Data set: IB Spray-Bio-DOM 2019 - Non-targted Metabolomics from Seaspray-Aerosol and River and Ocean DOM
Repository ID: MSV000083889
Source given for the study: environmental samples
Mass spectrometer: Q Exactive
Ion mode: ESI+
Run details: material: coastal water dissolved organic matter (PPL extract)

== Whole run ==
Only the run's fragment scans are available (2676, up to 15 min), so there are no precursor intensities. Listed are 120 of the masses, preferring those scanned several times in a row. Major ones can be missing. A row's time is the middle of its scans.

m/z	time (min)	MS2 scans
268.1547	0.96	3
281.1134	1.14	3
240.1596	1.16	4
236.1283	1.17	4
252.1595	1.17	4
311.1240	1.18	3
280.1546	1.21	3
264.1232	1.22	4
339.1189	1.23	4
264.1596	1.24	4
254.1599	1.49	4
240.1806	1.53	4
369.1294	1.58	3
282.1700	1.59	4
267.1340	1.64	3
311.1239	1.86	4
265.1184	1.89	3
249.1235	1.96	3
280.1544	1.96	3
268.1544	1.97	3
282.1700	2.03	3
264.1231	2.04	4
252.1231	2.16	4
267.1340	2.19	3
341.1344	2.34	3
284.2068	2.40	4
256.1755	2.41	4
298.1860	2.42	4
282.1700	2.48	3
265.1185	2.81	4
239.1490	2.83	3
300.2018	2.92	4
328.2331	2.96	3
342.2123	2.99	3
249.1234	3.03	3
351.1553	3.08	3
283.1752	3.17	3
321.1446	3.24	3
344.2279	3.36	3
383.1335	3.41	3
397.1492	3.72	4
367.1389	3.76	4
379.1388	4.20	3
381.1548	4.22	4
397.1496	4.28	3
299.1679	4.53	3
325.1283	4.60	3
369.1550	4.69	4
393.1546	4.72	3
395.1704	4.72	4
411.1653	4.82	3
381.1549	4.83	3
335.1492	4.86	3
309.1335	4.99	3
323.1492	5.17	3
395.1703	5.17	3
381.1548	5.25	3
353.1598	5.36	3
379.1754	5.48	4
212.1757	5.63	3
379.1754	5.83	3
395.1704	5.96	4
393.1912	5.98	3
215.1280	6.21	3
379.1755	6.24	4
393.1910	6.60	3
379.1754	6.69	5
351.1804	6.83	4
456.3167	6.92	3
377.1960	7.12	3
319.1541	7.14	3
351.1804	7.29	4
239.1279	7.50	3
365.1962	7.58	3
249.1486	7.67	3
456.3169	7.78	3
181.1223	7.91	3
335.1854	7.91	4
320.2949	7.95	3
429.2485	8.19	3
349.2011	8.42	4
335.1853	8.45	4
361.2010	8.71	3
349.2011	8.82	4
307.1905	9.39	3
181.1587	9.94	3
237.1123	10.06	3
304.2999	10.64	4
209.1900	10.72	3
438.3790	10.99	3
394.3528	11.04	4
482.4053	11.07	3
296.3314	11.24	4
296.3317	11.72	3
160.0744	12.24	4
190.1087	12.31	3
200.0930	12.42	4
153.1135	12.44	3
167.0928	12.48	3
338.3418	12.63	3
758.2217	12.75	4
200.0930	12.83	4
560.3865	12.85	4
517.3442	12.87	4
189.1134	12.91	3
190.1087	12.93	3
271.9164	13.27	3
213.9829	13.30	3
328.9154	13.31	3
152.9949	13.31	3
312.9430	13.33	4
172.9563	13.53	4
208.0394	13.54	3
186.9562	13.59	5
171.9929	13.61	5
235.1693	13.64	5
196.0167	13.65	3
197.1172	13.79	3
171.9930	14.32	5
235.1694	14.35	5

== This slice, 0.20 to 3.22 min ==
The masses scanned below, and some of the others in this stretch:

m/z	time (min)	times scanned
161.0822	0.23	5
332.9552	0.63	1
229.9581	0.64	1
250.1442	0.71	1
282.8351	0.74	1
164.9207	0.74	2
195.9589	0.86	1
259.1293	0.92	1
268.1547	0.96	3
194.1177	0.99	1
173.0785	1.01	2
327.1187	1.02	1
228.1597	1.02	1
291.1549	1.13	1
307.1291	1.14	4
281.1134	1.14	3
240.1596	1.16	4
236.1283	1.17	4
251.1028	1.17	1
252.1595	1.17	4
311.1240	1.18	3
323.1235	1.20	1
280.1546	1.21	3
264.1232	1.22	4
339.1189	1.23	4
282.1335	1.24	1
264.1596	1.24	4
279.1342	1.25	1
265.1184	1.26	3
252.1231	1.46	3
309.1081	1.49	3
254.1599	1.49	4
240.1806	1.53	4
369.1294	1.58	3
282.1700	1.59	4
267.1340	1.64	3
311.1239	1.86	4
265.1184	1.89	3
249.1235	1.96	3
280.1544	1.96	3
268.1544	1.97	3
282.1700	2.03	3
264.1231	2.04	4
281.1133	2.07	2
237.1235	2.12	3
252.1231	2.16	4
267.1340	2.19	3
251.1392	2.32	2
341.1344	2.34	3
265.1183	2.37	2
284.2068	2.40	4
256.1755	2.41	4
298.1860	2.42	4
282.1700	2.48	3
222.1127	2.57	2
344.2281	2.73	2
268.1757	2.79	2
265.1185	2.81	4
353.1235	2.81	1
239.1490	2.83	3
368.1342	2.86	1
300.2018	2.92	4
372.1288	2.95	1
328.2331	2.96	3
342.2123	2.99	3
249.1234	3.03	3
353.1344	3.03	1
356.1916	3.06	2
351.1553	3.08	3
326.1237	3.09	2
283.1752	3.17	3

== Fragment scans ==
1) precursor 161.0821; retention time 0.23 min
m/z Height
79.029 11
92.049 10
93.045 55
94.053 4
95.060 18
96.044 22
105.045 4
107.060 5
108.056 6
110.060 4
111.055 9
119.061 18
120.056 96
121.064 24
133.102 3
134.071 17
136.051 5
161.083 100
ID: Ion formula C8H9N4+; adduct and structure open. Confidence 0.97.
Peak formulas, by exact mass: 79.029 = C4H3N2+ (loss of C4H6N2); 92.049 = C6H6N+ (loss of C2H3N3); 93.045 = C5H5N2+ (loss of C3H4N2); 95.060 = C5H7N2+ (loss of C3H2N2); 107.060 = C6H7N2+ (loss of C2H2N2); 108.056 = C5H6N3+ (loss of C3H3N); 119.061 = C7H7N2+ (loss of CH2N2); 120.056 = C6H6N3+ (loss of C2H3N); 121.064 = C6H7N3+•; 134.071 = C7H8N3+ (loss of HCN); 161.083 = C8H9N4+ precursor

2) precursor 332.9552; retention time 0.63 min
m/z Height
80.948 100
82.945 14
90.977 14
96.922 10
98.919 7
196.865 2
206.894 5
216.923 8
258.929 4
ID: Reads as inorganic or metal-containing ion. Confidence 0.80.

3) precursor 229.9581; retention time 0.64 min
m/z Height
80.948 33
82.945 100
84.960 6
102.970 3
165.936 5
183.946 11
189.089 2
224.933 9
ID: Reads as inorganic or metal-containing ion. Confidence 0.80.

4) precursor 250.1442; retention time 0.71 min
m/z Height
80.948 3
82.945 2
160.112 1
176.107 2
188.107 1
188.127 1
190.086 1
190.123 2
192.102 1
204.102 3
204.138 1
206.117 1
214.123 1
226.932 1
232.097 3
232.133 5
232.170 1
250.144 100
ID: Ion formula C14H20NO3+; adduct and structure open. Confidence 1.00.
Peak formulas, by exact mass: 160.112 = C11H14N+ (loss of C3H6O3); 176.107 = C11H14NO+ (loss of C3H6O2); 188.107 = C12H14NO+ (loss of C2H6O2); 190.086 = C11H12NO2+ (loss of C3H8O); 190.123 = C12H16NO+ (loss of C2H4O2); 192.102 = C11H14NO2+ (loss of C3H6O); 204.102 = C12H14NO2+ (loss of C2H6O); 204.138 = C13H18NO+ (loss of CH2O2); 206.117 = C12H16NO2+ (loss of C2H4O); 214.123 = C14H16NO+ (loss of 2 H2O); 232.133 = C14H18NO2+ (loss of H2O); 250.144 = C14H20NO3+ precursor

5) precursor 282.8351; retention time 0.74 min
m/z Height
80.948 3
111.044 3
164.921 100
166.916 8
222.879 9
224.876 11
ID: Reads as inorganic or metal-containing ion. Confidence 0.80.

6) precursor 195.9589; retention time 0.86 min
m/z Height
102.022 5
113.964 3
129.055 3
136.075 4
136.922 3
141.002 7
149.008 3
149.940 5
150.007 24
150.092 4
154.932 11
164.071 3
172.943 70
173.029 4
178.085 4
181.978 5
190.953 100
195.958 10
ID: Reads as inorganic or metal-containing ion. Confidence 0.80.

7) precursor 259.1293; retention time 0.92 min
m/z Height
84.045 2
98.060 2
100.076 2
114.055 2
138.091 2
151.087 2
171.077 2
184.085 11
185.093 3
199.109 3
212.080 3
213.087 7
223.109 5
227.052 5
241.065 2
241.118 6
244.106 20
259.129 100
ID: Likely formula C11H18N2O5 ([M+H]+, ion C11H19N2O5+). Confidence 0.95.
Peak formulas, by exact mass: 84.045 = C4H6NO+; 98.060 = C5H8NO+; 100.076 = C5H10NO+; 114.055 = C5H8NO2+; 138.091 = C8H12NO+; 151.087 = C8H11N2O+; 171.077 = C7H11N2O3+ (loss of C4H8O2); 184.085 = C8H12N2O3+•; 185.093 = C8H13N2O3+ (loss of C3H6O2); 199.109 = C9H15N2O3+ (loss of C2H4O2); 212.080 = C9H12N2O4+•; 213.087 = C9H13N2O4+ (loss of C2H6O); 223.109 = C11H15N2O3+ (loss of 2 H2O); 241.118 = C11H17N2O4+ (loss of H2O); 244.106 = C10H16N2O5+•; 259.129 = C11H19N2O5+ precursor

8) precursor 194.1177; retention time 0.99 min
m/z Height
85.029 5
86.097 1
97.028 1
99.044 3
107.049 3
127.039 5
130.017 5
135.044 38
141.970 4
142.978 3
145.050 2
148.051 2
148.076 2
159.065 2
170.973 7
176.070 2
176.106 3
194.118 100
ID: Ion formula C11H16NO2+; adduct and structure open. Confidence 0.93.
Peak formulas, by exact mass: 85.029 = C4H5O2+; 99.044 = C5H7O2+ (loss of C6H9N); 107.049 = C7H7O+ (loss of C4H9NO); 135.044 = C8H7O2+ (loss of C3H9N); 148.076 = C9H10NO+ (loss of C2H6O); 176.106 = C11H14NO+ (loss of H2O); 194.118 = C11H16NO2+ precursor

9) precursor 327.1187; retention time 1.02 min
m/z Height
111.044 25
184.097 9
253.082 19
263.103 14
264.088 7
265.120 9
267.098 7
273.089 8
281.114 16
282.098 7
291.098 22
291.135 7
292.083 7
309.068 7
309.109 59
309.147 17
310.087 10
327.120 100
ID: Likely formula C14H18N2O7 ([M+H]+, ion C14H19N2O7+). Confidence 0.75.
Peak formulas, by exact mass: 111.044 = C6H7O2+; 184.097 = C9H14NO3+; 253.082 = C11H13N2O5+ (loss of C3H6O2); 263.103 = C13H15N2O4+ (loss of CH2O2 + H2O); 267.098 = C12H15N2O5+ (loss of C2H4O2); 281.114 = C13H17N2O5+ (loss of CH2O2); 282.098 = C13H16NO6+ (loss of CH3NO); 291.098 = C14H15N2O5+ (loss of 2 H2O); 292.083 = C14H14NO6+ (loss of H2O + NH3); 309.109 = C14H17N2O6+ (loss of H2O); 327.120 = C14H19N2O7+ precursor

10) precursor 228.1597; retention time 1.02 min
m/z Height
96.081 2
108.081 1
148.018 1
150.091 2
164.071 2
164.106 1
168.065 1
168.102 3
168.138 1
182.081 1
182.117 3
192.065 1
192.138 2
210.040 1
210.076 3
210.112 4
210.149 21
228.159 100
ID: Ion formula C12H22NO3+; adduct and structure open. Confidence 0.98.
Peak formulas, by exact mass: 96.081 = C6H10N+; 108.081 = C7H10N+; 150.091 = C9H12NO+; 164.106 = C10H14NO+; 168.102 = C9H14NO2+ (loss of C3H8O); 168.138 = C10H18NO+ (loss of C2H4O2); 182.117 = C10H16NO2+ (loss of C2H6O); 192.138 = C12H18NO+ (loss of 2 H2O); 210.149 = C12H20NO2+ (loss of H2O); 228.159 = C12H22NO3+ precursor

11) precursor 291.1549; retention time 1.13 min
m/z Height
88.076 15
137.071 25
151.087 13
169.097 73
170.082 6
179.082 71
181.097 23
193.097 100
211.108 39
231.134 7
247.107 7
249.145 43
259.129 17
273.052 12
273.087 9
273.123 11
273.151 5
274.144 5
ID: Likely formula C12H22N2O6 ([M+H]+, ion C12H23N2O6+). Confidence 0.95.
Peak formulas, by exact mass: 88.076 = C4H10NO+; 137.071 = C7H9N2O+; 151.087 = C8H11N2O+; 169.097 = C8H13N2O2+; 170.082 = C8H12NO3+; 179.082 = C9H11N2O2+; 181.097 = C9H13N2O2+; 193.097 = C10H13N2O2+; 211.108 = C10H15N2O3+; 231.134 = C10H19N2O4+ (loss of C2H4O2); 249.145 = C10H21N2O5+ (loss of C2H2O); 259.129 = C11H19N2O5+ (loss of CH4O)

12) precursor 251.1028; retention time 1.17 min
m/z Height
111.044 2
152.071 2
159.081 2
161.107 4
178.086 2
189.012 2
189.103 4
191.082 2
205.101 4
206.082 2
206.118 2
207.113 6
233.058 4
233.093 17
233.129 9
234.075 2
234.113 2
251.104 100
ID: Ion formula C12H15N2O4+; adduct and structure open. Confidence 0.99.
Peak formulas, by exact mass: 111.044 = C6H7O2+; 152.071 = C8H10NO2+ (loss of C4H5NO2); 159.081 = C11H11O+ (loss of CH4N2O3); 161.107 = C10H13N2+ (loss of C2H2O4); 178.086 = C10H12NO2+ (loss of C2H3NO2); 189.103 = C11H13N2O+ (loss of CH2O3); 191.082 = C10H11N2O2+ (loss of C2H4O2); 206.082 = C11H12NO3+ (loss of CH3NO); 207.113 = C11H15N2O2+ (loss of CO2); 233.093 = C12H13N2O3+ (loss of H2O); 251.104 = C12H15N2O4+ precursor

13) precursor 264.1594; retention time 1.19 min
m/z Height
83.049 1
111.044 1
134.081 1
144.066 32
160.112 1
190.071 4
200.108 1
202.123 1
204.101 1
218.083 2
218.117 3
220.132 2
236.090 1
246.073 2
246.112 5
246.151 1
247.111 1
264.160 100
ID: Ion formula C15H22NO3+; adduct and structure open. Confidence 0.94.
Peak formulas, by exact mass: 144.066 = C6H10NO3+; 202.123 = C13H16NO+ (loss of C2H6O2); 204.101 = C12H14NO2+ (loss of C3H8O); 218.117 = C13H16NO2+ (loss of C2H6O); 264.160 = C15H22NO3+ precursor

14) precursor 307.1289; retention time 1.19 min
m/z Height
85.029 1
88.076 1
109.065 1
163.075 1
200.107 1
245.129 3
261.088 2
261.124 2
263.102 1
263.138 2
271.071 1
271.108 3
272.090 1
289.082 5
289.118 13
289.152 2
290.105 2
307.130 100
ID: Ion formula C15H19N2O5+; adduct and structure open. Confidence 1.00.
Peak formulas, by exact mass: 85.029 = C4H5O2+; 88.076 = C4H10NO+; 109.065 = C7H9O+; 163.075 = C10H11O2+; 200.107 = C13H14NO+; 245.129 = C14H17N2O2+ (loss of CH2O3); 261.124 = C14H17N2O3+ (loss of CH2O2); 263.138 = C14H19N2O3+ (loss of CO2); 271.108 = C15H15N2O3+ (loss of 2 H2O); 289.118 = C15H17N2O4+ (loss of H2O); 307.130 = C15H19N2O5+ precursor

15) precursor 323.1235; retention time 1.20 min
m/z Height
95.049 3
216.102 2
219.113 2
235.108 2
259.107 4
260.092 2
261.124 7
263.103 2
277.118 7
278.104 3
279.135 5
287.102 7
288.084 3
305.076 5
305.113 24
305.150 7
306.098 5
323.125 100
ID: Ion formula C15H19N2O6+; adduct and structure open. Confidence 0.99.
Peak formulas, by exact mass: 95.049 = C6H7O+; 216.102 = C13H14NO2+; 219.113 = C12H15N2O2+; 235.108 = C12H15N2O3+ (loss of C3H4O3); 260.092 = C14H14NO4+ (loss of CH5NO2); 261.124 = C14H17N2O3+ (loss of CH2O3); 263.103 = C13H15N2O4+ (loss of C2H4O2); 277.118 = C14H17N2O4+ (loss of CH2O2); 279.135 = C14H19N2O4+ (loss of CO2); 287.102 = C15H15N2O4+ (loss of 2 H2O); 305.113 = C15H17N2O5+ (loss of H2O); 306.098 = C15H16NO6+ (loss of NH3); 323.125 = C15H19N2O6+ precursor

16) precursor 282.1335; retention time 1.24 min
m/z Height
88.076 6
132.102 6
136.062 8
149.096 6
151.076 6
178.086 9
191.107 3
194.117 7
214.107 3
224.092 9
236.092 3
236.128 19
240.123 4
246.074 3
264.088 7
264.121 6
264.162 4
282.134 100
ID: Likely formula C14H19NO5 ([M+H]+, ion C14H20NO5+). Confidence 0.93. Class: Carboxylic acids and derivatives.
Peak formulas, by exact mass: 88.076 = C4H10NO+; 132.102 = C6H14NO2+; 149.096 = C10H13O+; 151.076 = C9H11O2+; 178.086 = C10H12NO2+; 191.107 = C12H15O2+ (loss of C2H5NO3); 194.117 = C11H16NO2+ (loss of C3H4O3); 214.107 = C10H16NO4+ (loss of C4H4O); 224.092 = C11H14NO4+ (loss of C3H6O); 236.092 = C12H14NO4+ (loss of C2H6O); 236.128 = C13H18NO3+ (loss of CH2O2); 240.123 = C12H18NO4+ (loss of C2H2O); 282.134 = C14H20NO5+ precursor

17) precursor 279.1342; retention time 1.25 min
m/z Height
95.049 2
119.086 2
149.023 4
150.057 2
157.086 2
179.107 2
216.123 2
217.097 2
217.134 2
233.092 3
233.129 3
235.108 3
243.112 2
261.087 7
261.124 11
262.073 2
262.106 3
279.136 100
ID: Precursor loses H2O to 261.124, 2 H2O to 243.112, CH2O2 to 233.129, C2H6O to 233.092. Fragments with one fitting formula: 157.086 C8H13O3+, 119.086 C9H11+, 95.049 C6H7O+.

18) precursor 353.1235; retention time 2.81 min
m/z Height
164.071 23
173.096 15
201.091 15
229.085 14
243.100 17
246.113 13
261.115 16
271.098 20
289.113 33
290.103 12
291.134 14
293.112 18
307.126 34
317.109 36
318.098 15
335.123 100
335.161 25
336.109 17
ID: No annotation.

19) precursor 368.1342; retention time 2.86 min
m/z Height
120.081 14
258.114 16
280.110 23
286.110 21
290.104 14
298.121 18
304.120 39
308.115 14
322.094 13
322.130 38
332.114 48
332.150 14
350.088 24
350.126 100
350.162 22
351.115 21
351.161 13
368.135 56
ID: Likely formula C17H21NO8 ([M+H]+, ion C17H22NO8+).

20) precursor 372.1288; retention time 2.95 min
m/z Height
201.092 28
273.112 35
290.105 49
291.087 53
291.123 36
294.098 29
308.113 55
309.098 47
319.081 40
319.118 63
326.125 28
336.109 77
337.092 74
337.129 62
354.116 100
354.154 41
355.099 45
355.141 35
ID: Ion formula C16H22NO9+; adduct and structure open.

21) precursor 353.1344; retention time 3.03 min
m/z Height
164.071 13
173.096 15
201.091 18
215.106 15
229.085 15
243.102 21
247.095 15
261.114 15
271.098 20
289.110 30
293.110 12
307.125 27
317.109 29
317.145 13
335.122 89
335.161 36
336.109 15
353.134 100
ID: Ion formula probably C16H21N2O7+. A better scan would help confirm this.

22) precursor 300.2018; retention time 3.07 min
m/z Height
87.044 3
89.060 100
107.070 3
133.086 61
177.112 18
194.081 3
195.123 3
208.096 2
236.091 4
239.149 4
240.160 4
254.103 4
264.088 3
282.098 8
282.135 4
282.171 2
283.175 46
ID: [M+NH4]+ of C12H26O7, probably Hexaethylene glycol, OCCOCCOCCOCCOCCOCCO. Confidence 0.77.
Chance of each structure for C12H26O7 [M+NH4]+: 0.77 Hexaethylene glycol, OCCOCCOCCOCCOCCOCCO; 0.23 something else
Peak formulas, by exact mass: 89.060 = C4H9O2+; 133.086 = C6H13O3+; 283.175 = C12H27O7+ (loss of NH3)

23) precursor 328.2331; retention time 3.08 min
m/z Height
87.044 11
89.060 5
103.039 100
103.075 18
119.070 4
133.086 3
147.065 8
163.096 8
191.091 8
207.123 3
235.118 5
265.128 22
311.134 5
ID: Tentatively CCOCCOCCOCCOCCOCCOCCO (C14H30O7, [M+NH4]+). A better scan would help confirm this. Confidence 0.57.
Chance of each structure for C14H30O7 [M+NH4]+: 0.57 CCOCCOCCOCCOCCOCCOCCO; 0.43 something else
Peak formulas, by exact mass: 87.044 = C4H7O2+; 89.060 = C4H9O2+; 103.039 = C4H7O3+; 103.075 = C5H11O2+; 147.065 = C6H11O4+; 163.096 = C7H15O4+

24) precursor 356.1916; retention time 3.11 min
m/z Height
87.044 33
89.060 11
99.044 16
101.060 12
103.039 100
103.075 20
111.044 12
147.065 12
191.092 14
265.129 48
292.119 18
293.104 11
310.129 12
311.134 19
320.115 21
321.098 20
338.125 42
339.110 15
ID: Likely formula C14H26O9 ([M+NH4]+, ion C14H30NO9+). Confidence 0.79. Class: Carboxylic acids and derivatives.
Chance of each structure for C14H26O9 [M+NH4]+: 0.21 CCOC(=O)COCCOCCOCCOCCOCC(=O)O; 0.79 something else
Peak formulas, by exact mass: 87.044 = C4H7O2+; 89.060 = C4H9O2+; 99.044 = C5H7O2+; 101.060 = C5H9O2+; 103.039 = C4H7O3+; 103.075 = C5H11O2+; 111.044 = C6H7O2+; 147.065 = C6H11O4+; 191.092 = C8H15O5+; 265.129 = C11H21O7+ (loss of C3H9NO2); 311.134 = C12H23O9+ (loss of C2H7N)

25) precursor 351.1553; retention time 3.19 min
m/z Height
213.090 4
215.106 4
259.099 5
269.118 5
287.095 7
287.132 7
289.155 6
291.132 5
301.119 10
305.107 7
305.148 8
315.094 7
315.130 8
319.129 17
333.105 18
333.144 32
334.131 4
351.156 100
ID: Ion formula probably C17H23N2O6+. Confidence 0.85.
Peak formulas, by exact mass: 213.090 = C14H13O2+; 215.106 = C14H15O2+; 289.155 = C16H21N2O3+ (loss of CH2O3); 301.119 = C16H17N2O4+; 319.129 = C16H19N2O5+ (loss of CH4O); 333.144 = C17H21N2O5+ (loss of H2O); 351.156 = C17H23N2O6+ precursor

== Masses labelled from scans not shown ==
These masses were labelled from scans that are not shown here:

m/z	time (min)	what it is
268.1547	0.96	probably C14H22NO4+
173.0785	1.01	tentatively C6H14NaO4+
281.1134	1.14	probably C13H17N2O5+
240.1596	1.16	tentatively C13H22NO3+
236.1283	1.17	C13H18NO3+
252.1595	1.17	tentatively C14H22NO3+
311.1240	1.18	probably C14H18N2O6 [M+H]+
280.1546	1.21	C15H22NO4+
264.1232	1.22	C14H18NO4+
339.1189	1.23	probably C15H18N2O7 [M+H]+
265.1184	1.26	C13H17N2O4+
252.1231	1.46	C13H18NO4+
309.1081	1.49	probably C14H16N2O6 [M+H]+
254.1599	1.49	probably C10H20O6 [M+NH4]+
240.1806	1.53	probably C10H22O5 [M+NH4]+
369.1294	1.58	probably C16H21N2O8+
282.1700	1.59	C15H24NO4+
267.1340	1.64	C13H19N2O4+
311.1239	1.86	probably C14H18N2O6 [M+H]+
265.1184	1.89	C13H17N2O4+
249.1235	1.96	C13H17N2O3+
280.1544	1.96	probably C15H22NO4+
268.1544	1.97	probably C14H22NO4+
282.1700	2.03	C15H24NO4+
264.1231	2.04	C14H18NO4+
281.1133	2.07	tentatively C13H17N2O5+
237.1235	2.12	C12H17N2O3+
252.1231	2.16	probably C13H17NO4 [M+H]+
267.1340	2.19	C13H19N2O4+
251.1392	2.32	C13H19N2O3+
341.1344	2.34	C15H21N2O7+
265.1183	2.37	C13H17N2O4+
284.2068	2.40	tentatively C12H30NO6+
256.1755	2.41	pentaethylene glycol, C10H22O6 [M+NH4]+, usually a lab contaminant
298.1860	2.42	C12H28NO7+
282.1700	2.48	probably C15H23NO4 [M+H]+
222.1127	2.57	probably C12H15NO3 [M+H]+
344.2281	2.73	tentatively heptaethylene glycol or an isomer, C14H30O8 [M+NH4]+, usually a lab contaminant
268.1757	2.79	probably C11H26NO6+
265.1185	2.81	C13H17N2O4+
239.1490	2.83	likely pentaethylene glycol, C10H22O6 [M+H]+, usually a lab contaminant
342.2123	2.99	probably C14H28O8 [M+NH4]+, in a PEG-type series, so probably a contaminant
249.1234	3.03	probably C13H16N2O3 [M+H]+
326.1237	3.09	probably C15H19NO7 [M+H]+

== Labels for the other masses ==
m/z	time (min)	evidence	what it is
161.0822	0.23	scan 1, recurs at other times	C8H9N4+ (perhaps background, or a peak's tail)
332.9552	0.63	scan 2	probably an inorganic or metal-containing ion
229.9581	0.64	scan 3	probably an inorganic or metal-containing ion
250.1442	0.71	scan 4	C14H20NO3+
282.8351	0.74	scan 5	probably an inorganic or metal-containing ion
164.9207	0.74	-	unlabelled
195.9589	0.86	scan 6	probably an inorganic or metal-containing ion
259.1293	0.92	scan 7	probably C11H18N2O5 [M+H]+
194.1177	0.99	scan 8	C11H16NO2+
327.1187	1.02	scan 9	probably C14H18N2O7 [M+H]+
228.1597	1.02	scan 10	C12H22NO3+
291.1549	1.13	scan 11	probably C12H22N2O6 [M+H]+
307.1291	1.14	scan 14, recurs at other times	C15H19N2O5+ (perhaps background, or a peak's tail)
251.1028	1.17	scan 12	C12H15N2O4+
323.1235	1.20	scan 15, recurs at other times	C15H19N2O6+ (perhaps background, or a peak's tail)
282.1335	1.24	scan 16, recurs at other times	probably C14H19NO5 [M+H]+ (perhaps background, or a peak's tail)
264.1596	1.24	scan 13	C15H22NO3+
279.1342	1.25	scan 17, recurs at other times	unlabelled (perhaps background, or a peak's tail)
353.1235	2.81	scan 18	unlabelled
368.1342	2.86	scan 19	probably C17H21NO8 [M+H]+
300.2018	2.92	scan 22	likely Hexaethylene glycol, C12H26O7 [M+NH4]+, usually a lab contaminant
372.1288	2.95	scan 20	probably C16H22NO9+
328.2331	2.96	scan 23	tentatively CCOCCOCCOCCOCCOCCOCCO, C14H30O7 [M+NH4]+, usually a lab contaminant
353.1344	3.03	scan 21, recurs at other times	tentatively C16H21N2O7+ (perhaps background, or a peak's tail)
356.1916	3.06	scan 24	probably C14H26O9 [M+NH4]+, in a PEG-type series, so probably a contaminant
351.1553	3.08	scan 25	tentatively C17H23N2O6+
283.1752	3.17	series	probably an ethoxylated polymer, one of a series with steps of C2H4O